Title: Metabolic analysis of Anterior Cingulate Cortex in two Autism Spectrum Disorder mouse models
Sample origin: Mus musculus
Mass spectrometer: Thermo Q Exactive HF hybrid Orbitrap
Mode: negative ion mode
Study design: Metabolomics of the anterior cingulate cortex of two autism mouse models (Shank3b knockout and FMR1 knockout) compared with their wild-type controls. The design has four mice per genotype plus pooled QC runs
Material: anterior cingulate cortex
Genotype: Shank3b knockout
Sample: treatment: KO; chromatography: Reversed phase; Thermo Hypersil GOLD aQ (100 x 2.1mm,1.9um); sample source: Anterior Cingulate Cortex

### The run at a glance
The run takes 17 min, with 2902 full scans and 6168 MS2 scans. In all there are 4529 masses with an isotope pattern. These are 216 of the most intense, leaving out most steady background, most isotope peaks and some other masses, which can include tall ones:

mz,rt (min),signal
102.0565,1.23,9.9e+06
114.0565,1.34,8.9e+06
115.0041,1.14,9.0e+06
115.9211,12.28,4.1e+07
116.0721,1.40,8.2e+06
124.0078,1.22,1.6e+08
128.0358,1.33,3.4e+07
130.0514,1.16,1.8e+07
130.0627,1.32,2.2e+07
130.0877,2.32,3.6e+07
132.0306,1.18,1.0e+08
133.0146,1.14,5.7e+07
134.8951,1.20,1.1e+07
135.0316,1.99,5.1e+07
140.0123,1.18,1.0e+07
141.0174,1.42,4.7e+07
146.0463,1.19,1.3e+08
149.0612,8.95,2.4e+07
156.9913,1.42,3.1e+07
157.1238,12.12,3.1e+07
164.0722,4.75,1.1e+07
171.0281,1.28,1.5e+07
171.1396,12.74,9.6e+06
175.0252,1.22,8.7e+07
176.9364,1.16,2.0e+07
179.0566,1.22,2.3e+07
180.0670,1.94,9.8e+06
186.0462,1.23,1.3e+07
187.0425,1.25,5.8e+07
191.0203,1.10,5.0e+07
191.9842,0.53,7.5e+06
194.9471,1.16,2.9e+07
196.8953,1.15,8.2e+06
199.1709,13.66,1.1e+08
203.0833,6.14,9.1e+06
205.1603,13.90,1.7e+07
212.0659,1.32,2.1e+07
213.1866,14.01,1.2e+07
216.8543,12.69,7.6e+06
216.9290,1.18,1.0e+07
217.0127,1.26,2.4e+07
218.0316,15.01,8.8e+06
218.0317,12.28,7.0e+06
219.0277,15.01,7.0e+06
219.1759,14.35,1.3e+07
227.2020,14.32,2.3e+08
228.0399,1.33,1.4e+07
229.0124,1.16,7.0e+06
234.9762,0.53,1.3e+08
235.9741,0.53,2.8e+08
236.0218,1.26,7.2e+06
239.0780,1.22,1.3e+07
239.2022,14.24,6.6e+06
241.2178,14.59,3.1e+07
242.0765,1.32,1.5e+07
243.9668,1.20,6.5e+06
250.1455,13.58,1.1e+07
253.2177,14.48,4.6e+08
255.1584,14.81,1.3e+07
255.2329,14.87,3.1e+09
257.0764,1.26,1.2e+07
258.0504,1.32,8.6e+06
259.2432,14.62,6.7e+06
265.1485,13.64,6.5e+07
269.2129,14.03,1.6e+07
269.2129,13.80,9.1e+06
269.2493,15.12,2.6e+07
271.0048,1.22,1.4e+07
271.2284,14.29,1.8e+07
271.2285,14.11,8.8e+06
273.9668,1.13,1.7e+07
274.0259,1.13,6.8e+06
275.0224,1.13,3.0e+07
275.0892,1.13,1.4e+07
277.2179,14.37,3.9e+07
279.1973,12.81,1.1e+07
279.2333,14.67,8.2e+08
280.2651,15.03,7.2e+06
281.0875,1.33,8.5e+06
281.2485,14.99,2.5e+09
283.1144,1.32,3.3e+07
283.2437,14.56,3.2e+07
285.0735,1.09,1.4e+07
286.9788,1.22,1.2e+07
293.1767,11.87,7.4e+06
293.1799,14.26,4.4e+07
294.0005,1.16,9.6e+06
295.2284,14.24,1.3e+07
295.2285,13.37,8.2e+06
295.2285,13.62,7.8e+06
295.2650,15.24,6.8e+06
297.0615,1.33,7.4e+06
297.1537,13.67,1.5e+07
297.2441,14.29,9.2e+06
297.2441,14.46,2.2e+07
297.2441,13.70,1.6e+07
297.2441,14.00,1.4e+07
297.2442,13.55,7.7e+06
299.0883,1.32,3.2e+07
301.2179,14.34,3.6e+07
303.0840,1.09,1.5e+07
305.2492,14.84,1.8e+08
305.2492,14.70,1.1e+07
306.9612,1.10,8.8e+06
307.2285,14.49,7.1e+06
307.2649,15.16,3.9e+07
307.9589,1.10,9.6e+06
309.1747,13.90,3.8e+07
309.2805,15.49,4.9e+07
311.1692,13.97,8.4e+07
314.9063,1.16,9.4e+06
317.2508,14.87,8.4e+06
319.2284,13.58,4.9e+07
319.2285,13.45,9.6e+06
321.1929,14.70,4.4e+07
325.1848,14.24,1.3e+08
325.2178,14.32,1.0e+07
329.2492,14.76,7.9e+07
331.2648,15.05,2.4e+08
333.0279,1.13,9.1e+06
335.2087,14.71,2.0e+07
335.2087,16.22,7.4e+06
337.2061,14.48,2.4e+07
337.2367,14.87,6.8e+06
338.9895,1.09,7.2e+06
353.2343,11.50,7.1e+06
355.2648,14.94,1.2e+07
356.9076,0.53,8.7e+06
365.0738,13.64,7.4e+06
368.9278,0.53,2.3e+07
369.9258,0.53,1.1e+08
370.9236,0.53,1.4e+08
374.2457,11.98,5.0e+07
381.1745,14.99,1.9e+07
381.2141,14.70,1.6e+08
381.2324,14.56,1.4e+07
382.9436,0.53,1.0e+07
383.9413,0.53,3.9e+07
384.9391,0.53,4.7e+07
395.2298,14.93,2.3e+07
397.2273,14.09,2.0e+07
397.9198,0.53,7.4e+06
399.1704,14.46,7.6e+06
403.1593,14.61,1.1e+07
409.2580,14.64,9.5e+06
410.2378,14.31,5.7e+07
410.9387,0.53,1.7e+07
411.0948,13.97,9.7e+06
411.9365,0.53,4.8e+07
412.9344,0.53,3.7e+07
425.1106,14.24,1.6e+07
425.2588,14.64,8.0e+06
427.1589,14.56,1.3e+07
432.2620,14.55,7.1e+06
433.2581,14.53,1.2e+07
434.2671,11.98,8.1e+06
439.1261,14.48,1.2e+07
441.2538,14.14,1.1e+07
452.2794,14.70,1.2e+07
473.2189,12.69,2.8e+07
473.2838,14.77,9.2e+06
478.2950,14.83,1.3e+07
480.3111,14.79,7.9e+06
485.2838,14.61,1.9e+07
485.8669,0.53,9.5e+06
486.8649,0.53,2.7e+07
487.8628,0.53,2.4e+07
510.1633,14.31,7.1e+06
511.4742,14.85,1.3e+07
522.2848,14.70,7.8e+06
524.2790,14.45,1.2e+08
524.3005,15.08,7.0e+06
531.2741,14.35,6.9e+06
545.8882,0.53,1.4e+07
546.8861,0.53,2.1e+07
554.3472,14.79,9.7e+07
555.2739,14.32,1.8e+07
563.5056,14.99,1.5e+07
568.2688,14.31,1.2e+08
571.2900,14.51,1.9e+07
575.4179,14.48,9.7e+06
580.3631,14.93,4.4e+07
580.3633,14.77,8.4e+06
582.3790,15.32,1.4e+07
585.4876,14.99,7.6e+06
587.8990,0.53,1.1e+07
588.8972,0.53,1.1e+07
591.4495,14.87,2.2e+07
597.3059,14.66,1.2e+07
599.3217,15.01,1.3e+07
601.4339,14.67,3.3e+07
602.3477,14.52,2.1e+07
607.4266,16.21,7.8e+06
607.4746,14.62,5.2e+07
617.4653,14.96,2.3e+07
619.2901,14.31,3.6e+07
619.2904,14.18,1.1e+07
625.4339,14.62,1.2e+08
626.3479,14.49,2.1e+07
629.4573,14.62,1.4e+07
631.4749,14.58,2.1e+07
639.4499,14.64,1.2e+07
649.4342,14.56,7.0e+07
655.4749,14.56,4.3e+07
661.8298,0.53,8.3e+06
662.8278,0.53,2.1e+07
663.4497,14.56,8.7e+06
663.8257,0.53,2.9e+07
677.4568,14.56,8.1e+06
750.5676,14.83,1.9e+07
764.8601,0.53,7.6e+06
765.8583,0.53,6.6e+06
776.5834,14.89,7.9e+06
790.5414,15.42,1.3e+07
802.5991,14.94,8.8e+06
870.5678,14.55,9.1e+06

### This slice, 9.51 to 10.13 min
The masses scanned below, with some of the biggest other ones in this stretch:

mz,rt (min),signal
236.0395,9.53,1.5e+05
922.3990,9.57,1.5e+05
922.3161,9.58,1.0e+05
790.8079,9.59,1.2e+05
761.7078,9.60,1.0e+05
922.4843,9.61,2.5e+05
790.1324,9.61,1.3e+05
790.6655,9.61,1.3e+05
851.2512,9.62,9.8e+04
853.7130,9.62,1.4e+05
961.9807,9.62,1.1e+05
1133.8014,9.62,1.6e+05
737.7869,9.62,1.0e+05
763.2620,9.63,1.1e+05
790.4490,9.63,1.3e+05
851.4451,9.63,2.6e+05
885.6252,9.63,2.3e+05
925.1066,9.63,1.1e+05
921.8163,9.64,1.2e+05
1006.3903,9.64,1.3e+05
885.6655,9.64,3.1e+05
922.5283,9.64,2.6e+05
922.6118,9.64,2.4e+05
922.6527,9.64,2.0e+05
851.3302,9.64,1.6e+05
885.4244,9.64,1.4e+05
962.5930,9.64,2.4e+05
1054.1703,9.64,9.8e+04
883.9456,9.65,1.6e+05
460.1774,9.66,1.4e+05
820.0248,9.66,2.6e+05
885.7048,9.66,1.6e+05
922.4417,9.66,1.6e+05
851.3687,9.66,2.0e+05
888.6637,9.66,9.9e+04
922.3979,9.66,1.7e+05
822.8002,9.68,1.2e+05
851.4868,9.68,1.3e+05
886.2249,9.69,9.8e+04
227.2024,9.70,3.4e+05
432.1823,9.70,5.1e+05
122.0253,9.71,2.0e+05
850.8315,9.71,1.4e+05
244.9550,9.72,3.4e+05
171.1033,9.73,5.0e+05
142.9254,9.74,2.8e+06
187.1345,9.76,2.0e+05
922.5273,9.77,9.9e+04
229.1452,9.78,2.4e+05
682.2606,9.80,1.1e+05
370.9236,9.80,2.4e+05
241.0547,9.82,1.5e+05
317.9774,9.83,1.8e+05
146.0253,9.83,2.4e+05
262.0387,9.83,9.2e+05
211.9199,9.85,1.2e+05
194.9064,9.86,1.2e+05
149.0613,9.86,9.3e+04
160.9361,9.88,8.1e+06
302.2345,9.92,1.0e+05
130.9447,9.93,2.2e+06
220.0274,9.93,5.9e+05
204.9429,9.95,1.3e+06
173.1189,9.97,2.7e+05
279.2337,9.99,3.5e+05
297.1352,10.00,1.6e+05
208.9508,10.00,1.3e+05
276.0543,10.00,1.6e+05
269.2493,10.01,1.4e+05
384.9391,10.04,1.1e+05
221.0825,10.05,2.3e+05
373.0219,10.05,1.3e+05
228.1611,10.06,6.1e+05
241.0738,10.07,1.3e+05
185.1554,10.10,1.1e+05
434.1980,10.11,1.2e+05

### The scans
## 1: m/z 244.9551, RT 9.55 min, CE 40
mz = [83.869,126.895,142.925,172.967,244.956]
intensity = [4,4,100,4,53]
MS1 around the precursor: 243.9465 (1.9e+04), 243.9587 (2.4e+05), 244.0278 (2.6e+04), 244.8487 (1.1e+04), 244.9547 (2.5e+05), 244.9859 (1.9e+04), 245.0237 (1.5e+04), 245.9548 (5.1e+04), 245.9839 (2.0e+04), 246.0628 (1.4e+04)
Likely inorganic or metal-containing ion. (p = 0.65)

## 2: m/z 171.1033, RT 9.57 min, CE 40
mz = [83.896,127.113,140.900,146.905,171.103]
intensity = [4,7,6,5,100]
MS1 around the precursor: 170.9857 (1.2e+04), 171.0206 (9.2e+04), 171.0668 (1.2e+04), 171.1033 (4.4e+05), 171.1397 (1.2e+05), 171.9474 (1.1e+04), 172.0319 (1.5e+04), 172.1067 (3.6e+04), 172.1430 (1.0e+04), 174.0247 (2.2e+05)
Composition C9H15O3-; not identified further.

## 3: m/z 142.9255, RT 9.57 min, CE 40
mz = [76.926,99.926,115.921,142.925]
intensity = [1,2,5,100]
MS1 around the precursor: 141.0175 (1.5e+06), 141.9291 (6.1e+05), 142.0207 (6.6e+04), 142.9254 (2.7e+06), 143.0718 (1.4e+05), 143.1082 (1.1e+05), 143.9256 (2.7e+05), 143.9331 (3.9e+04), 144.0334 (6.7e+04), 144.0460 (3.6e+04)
Best ion formula, uncertain: C3BrN2-. This scan alone may not settle the call.

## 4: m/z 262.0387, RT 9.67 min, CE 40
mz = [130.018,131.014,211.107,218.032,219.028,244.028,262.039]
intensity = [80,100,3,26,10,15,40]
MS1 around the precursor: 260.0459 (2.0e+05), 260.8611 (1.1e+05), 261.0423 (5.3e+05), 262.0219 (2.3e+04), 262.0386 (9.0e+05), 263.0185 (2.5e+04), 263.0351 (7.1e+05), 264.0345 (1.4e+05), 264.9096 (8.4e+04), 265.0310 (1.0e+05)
Likely metal adduct ion. (p = 0.60)

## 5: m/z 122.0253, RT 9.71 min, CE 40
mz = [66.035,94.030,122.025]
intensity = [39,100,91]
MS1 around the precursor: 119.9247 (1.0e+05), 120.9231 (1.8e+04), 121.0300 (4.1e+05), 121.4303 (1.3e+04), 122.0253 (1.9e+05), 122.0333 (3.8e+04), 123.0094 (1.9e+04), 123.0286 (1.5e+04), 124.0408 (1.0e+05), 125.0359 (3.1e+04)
Ion C6H4NO2-, likely [M-H]- of C6H5NO2; structure open. (p = 0.99).
Peak assignments:
m/z 122.025 C6H4NO2- precursor
m/z 94.030 C5H4NO-
m/z 66.035 C4H4N-
Structure candidates for C6H5NO2 [M-H]-, most likely first:
1H-pyrrole-2,5-dicarbaldehyde, O=Cc1ccc(C=O)[nH]1 (8%)
1H-pyrrole-2,4-dicarbaldehyde, O=Cc1c[nH]c(C=O)c1 (5%)
not listed (87%)

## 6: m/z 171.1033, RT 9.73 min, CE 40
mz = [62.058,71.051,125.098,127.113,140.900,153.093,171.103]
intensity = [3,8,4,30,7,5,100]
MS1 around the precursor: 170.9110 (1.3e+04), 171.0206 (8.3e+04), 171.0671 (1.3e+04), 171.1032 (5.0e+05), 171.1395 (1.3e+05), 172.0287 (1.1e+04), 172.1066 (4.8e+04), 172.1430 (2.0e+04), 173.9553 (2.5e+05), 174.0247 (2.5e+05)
Composition C9H15O3-; not identified further. (p = 1.00). Likely class: Fatty Acyls.
Peak assignments:
m/z 171.103 C9H15O3- precursor
m/z 153.093 C9H13O2-
m/z 127.113 C8H15O-
m/z 125.098 C8H13O-
m/z 71.051 C4H7O-

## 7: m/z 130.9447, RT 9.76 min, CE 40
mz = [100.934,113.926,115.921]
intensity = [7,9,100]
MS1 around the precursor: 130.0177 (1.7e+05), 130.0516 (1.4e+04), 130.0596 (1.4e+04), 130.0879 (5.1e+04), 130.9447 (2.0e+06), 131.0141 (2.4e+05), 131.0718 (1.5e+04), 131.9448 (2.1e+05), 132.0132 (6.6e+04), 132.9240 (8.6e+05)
Likely inorganic or metal-containing ion. (p = 0.80)

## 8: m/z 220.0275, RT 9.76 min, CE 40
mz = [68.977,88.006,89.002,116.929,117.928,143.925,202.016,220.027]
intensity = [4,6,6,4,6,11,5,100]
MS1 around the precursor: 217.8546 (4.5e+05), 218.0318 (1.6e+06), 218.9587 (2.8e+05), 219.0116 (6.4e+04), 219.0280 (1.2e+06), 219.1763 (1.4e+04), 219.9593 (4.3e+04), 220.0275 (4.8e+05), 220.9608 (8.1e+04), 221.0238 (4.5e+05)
Likely inorganic or metal-containing ion. This scan alone may not settle the call. (p = 0.78)

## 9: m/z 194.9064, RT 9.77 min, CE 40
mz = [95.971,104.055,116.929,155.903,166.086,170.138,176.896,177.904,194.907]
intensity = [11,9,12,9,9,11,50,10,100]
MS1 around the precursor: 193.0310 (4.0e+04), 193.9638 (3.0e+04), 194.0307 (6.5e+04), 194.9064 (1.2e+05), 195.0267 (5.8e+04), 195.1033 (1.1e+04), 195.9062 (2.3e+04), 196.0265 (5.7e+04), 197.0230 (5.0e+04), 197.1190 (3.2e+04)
Likely inorganic or metal-containing ion. (p = 0.80)

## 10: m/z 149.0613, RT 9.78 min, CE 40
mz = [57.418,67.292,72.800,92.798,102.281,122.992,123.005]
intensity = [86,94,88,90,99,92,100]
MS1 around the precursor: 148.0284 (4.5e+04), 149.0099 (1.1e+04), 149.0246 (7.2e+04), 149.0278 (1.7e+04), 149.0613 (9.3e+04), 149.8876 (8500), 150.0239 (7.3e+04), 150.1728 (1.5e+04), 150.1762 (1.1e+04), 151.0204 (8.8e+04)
Best ion formula, uncertain: C9H9O2-. This scan alone may not settle the call. Much of the strong signal is not assigned to this ion. The spectrum may be mixed.

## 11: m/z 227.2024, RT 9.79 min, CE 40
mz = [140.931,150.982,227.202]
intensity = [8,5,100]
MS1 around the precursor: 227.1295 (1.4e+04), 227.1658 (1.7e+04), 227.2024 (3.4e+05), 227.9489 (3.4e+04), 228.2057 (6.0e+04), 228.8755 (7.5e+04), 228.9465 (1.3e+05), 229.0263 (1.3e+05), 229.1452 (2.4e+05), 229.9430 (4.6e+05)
Best ion formula, uncertain: C14H27O2-. This scan alone may not settle the call.

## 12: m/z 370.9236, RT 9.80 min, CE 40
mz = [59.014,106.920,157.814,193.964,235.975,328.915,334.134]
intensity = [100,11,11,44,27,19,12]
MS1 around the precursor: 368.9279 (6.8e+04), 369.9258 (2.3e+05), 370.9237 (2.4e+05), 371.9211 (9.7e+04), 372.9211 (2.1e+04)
Likely inorganic or metal-containing ion. (p = 0.80)

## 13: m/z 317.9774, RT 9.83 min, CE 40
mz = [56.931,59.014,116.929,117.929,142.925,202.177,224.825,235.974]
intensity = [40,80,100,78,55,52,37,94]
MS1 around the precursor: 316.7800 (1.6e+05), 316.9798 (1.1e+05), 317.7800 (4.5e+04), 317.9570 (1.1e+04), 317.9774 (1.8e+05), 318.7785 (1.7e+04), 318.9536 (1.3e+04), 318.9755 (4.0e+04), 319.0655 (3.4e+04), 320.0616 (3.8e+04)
Likely inorganic or metal-containing ion. (p = 0.80)

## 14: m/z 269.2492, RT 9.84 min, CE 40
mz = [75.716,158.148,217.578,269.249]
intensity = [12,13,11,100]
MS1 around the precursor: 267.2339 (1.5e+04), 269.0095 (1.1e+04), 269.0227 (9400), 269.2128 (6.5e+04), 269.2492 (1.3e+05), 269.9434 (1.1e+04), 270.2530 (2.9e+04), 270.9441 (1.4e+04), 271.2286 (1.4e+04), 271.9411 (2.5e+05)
Best ion formula, uncertain: C17H33O2-. This scan alone may not settle the call.

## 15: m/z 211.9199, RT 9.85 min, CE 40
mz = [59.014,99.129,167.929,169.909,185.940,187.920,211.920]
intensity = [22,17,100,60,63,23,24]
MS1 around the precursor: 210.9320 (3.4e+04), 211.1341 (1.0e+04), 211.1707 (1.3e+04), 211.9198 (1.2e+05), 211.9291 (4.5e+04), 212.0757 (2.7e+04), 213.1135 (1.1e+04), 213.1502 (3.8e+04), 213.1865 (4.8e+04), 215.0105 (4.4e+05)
Likely inorganic or metal-containing ion. (p = 0.80)

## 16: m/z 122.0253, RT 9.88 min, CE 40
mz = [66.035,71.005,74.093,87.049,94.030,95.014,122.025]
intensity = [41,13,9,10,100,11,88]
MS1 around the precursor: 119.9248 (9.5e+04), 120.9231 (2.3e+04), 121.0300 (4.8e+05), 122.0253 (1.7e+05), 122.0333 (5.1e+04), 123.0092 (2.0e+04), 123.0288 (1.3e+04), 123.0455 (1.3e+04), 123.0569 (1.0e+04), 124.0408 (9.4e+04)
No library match. Ranked ion formulas (unconfirmed): C6H4NO2- 0.77. If right, neutral C6H5NO2, [M-H]-. Assuming C6H4NO2-: assigned ions: 95.014 C5H3O2-, 94.030 C5H4NO-, 66.035 C4H4N-. Mass differences fit HCN to 95.014, CO to 94.030.

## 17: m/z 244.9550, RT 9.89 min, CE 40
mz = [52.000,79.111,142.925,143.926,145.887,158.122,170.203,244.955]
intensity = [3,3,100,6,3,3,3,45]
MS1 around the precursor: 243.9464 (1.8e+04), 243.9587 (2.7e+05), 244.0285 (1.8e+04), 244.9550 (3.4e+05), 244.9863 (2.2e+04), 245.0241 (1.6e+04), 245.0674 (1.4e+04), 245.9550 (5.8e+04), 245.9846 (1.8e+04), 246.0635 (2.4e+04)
Likely inorganic or metal-containing ion. (p = 0.65)

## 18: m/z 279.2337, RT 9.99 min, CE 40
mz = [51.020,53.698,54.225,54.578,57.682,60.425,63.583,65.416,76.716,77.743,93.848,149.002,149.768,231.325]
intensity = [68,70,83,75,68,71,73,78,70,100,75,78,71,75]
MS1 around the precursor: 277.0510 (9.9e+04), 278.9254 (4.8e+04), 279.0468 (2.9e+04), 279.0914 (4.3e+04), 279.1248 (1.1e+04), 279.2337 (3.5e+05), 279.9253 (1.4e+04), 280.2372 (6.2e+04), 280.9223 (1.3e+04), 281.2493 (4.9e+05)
Composition C18H31O2-; not identified further. This scan alone may not settle the call. Much of the strong signal is not assigned to this ion.

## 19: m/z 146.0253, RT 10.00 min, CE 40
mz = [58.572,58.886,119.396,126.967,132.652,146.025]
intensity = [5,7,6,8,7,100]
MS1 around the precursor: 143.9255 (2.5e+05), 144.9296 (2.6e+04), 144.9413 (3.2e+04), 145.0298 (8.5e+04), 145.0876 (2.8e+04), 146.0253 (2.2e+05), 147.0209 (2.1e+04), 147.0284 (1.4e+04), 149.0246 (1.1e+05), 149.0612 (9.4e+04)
Best ion formula, uncertain: C8H4NO2-. This scan alone may not settle the call.

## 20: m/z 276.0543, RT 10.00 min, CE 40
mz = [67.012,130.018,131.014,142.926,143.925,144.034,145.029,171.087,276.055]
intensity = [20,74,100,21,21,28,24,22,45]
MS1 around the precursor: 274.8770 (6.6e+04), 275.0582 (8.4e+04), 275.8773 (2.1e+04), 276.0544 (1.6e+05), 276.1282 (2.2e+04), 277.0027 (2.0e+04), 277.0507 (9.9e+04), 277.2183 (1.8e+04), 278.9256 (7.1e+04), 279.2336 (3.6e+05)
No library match. Ranked ion formulas (unconfirmed): C13H11ClN3O2- 0.11.

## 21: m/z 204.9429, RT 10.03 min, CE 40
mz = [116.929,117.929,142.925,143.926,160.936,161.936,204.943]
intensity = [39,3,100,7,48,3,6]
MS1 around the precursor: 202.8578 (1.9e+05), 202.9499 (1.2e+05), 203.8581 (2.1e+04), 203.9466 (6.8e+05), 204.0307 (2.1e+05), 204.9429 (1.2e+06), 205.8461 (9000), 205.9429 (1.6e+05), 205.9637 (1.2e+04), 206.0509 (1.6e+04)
Likely inorganic or metal-containing ion. (p = 0.80)

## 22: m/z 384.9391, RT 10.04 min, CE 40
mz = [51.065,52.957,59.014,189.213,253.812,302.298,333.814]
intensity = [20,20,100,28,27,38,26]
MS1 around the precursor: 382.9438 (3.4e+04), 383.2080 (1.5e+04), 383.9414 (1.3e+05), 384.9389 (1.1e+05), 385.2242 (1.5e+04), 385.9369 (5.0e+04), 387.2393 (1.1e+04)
Likely inorganic or metal-containing ion. This scan alone may not settle the call. (p = 0.78)

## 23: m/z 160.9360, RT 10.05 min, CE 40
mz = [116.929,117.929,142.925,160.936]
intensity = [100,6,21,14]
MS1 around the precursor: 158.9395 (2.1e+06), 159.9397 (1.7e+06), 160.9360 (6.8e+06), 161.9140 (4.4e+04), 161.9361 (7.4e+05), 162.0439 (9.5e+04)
Likely inorganic or metal-containing ion. (p = 0.80)

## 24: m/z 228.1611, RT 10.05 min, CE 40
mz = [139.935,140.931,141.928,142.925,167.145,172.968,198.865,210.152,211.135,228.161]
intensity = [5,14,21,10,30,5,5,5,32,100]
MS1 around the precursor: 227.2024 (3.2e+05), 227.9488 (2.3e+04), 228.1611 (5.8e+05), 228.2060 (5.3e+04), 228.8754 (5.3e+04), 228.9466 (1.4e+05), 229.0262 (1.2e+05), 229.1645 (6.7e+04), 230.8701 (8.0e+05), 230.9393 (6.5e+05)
Ion C12H22NO3-, likely [M-H]- of C12H23NO3; structure open.

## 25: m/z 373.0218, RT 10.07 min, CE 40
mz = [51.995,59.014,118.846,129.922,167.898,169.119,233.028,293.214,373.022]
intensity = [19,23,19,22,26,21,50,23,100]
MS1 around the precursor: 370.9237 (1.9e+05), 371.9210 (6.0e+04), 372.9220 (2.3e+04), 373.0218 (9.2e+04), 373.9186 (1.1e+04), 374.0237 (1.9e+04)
Best ion formula, uncertain: C18H13O5S2-. This scan alone may not settle the call.

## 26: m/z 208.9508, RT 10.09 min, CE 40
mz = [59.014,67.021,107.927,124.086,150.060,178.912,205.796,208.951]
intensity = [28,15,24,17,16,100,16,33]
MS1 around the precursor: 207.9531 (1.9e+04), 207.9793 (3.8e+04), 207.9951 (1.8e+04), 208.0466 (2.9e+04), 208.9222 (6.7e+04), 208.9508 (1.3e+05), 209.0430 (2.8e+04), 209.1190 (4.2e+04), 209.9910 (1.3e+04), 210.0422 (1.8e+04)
Likely inorganic or metal-containing ion. This scan alone may not settle the call. (p = 0.78) The spectrum may be mixed.

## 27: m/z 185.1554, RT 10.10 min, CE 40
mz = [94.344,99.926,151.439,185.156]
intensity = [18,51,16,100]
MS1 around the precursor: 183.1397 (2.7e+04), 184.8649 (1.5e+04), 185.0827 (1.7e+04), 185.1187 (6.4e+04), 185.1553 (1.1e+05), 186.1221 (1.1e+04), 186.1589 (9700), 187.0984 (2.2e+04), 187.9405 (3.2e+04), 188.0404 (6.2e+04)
Composition C11H21O2-; not identified further. This scan alone may not settle the call.

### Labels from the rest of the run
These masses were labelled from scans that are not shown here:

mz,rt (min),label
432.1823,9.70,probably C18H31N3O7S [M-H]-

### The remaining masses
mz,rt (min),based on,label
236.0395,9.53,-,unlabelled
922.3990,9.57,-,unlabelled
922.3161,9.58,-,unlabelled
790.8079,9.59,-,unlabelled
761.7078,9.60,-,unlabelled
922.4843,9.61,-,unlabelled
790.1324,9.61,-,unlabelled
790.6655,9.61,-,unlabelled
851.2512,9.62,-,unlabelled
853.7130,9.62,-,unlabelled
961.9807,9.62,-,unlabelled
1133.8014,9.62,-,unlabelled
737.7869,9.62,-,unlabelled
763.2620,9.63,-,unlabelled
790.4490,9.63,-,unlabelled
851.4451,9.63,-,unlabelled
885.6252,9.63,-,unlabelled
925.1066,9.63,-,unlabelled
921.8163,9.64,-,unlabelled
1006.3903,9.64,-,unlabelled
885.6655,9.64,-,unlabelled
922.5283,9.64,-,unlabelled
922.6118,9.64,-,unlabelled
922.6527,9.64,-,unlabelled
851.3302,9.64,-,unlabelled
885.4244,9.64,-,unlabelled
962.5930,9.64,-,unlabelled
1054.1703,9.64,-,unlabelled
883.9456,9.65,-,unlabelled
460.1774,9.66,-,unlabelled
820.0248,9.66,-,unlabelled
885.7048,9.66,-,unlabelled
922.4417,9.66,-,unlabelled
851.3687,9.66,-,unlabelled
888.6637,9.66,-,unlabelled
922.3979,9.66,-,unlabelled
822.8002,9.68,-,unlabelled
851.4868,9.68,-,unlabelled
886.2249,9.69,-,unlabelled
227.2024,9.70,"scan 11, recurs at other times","tentatively C14H27O2- (perhaps background, or a peak's tail)"
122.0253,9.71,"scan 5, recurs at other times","probably C6H5NO2 [M-H]- (perhaps background, or a peak's tail)"
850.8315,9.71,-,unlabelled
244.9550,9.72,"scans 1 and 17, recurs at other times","probably an inorganic or metal-containing ion (perhaps background, or a peak's tail)"
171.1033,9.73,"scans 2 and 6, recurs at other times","probably C9H15O3- (perhaps background, or a peak's tail)"
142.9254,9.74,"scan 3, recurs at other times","tentatively C3BrN2- (perhaps background, or a peak's tail)"
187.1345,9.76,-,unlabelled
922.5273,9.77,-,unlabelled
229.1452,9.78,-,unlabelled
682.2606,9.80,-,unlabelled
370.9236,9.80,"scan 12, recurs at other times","probably an inorganic or metal-containing ion (perhaps background, or a peak's tail)"
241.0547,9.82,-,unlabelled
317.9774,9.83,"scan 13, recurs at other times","probably an inorganic or metal-containing ion (perhaps background, or a peak's tail)"
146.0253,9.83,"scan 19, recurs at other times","tentatively C8H4NO2- (perhaps background, or a peak's tail)"
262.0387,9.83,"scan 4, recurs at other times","probably a metal adduct ion (perhaps background, or a peak's tail)"
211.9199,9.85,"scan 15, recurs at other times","probably an inorganic or metal-containing ion (perhaps background, or a peak's tail)"
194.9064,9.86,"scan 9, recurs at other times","probably an inorganic or metal-containing ion (perhaps background, or a peak's tail)"
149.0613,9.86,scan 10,tentatively C9H9O2- (the spectrum may be mixed)
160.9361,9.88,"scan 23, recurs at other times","probably an inorganic or metal-containing ion (perhaps background, or a peak's tail)"
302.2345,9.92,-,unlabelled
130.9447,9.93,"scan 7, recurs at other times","probably an inorganic or metal-containing ion (perhaps background, or a peak's tail)"
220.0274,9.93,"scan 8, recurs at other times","probably an inorganic or metal-containing ion (perhaps background, or a peak's tail)"
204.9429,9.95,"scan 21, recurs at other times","probably an inorganic or metal-containing ion (perhaps background, or a peak's tail)"
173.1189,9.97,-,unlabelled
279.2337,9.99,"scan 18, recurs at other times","probably C18H31O2- (the spectrum may be mixed) (perhaps background, or a peak's tail)"
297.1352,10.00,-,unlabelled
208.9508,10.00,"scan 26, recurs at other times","probably an inorganic or metal-containing ion (perhaps background, or a peak's tail)"
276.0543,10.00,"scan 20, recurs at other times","unlabelled (perhaps background, or a peak's tail)"
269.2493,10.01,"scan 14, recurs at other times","tentatively C17H33O2- (perhaps background, or a peak's tail)"
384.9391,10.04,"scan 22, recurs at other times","probably an inorganic or metal-containing ion (perhaps background, or a peak's tail)"
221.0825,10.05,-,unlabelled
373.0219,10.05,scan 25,tentatively C18H13O5S2-
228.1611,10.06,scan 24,probably C12H23NO3 [M-H]-
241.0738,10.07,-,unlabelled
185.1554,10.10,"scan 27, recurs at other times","probably C11H21O2- (perhaps background, or a peak's tail)"
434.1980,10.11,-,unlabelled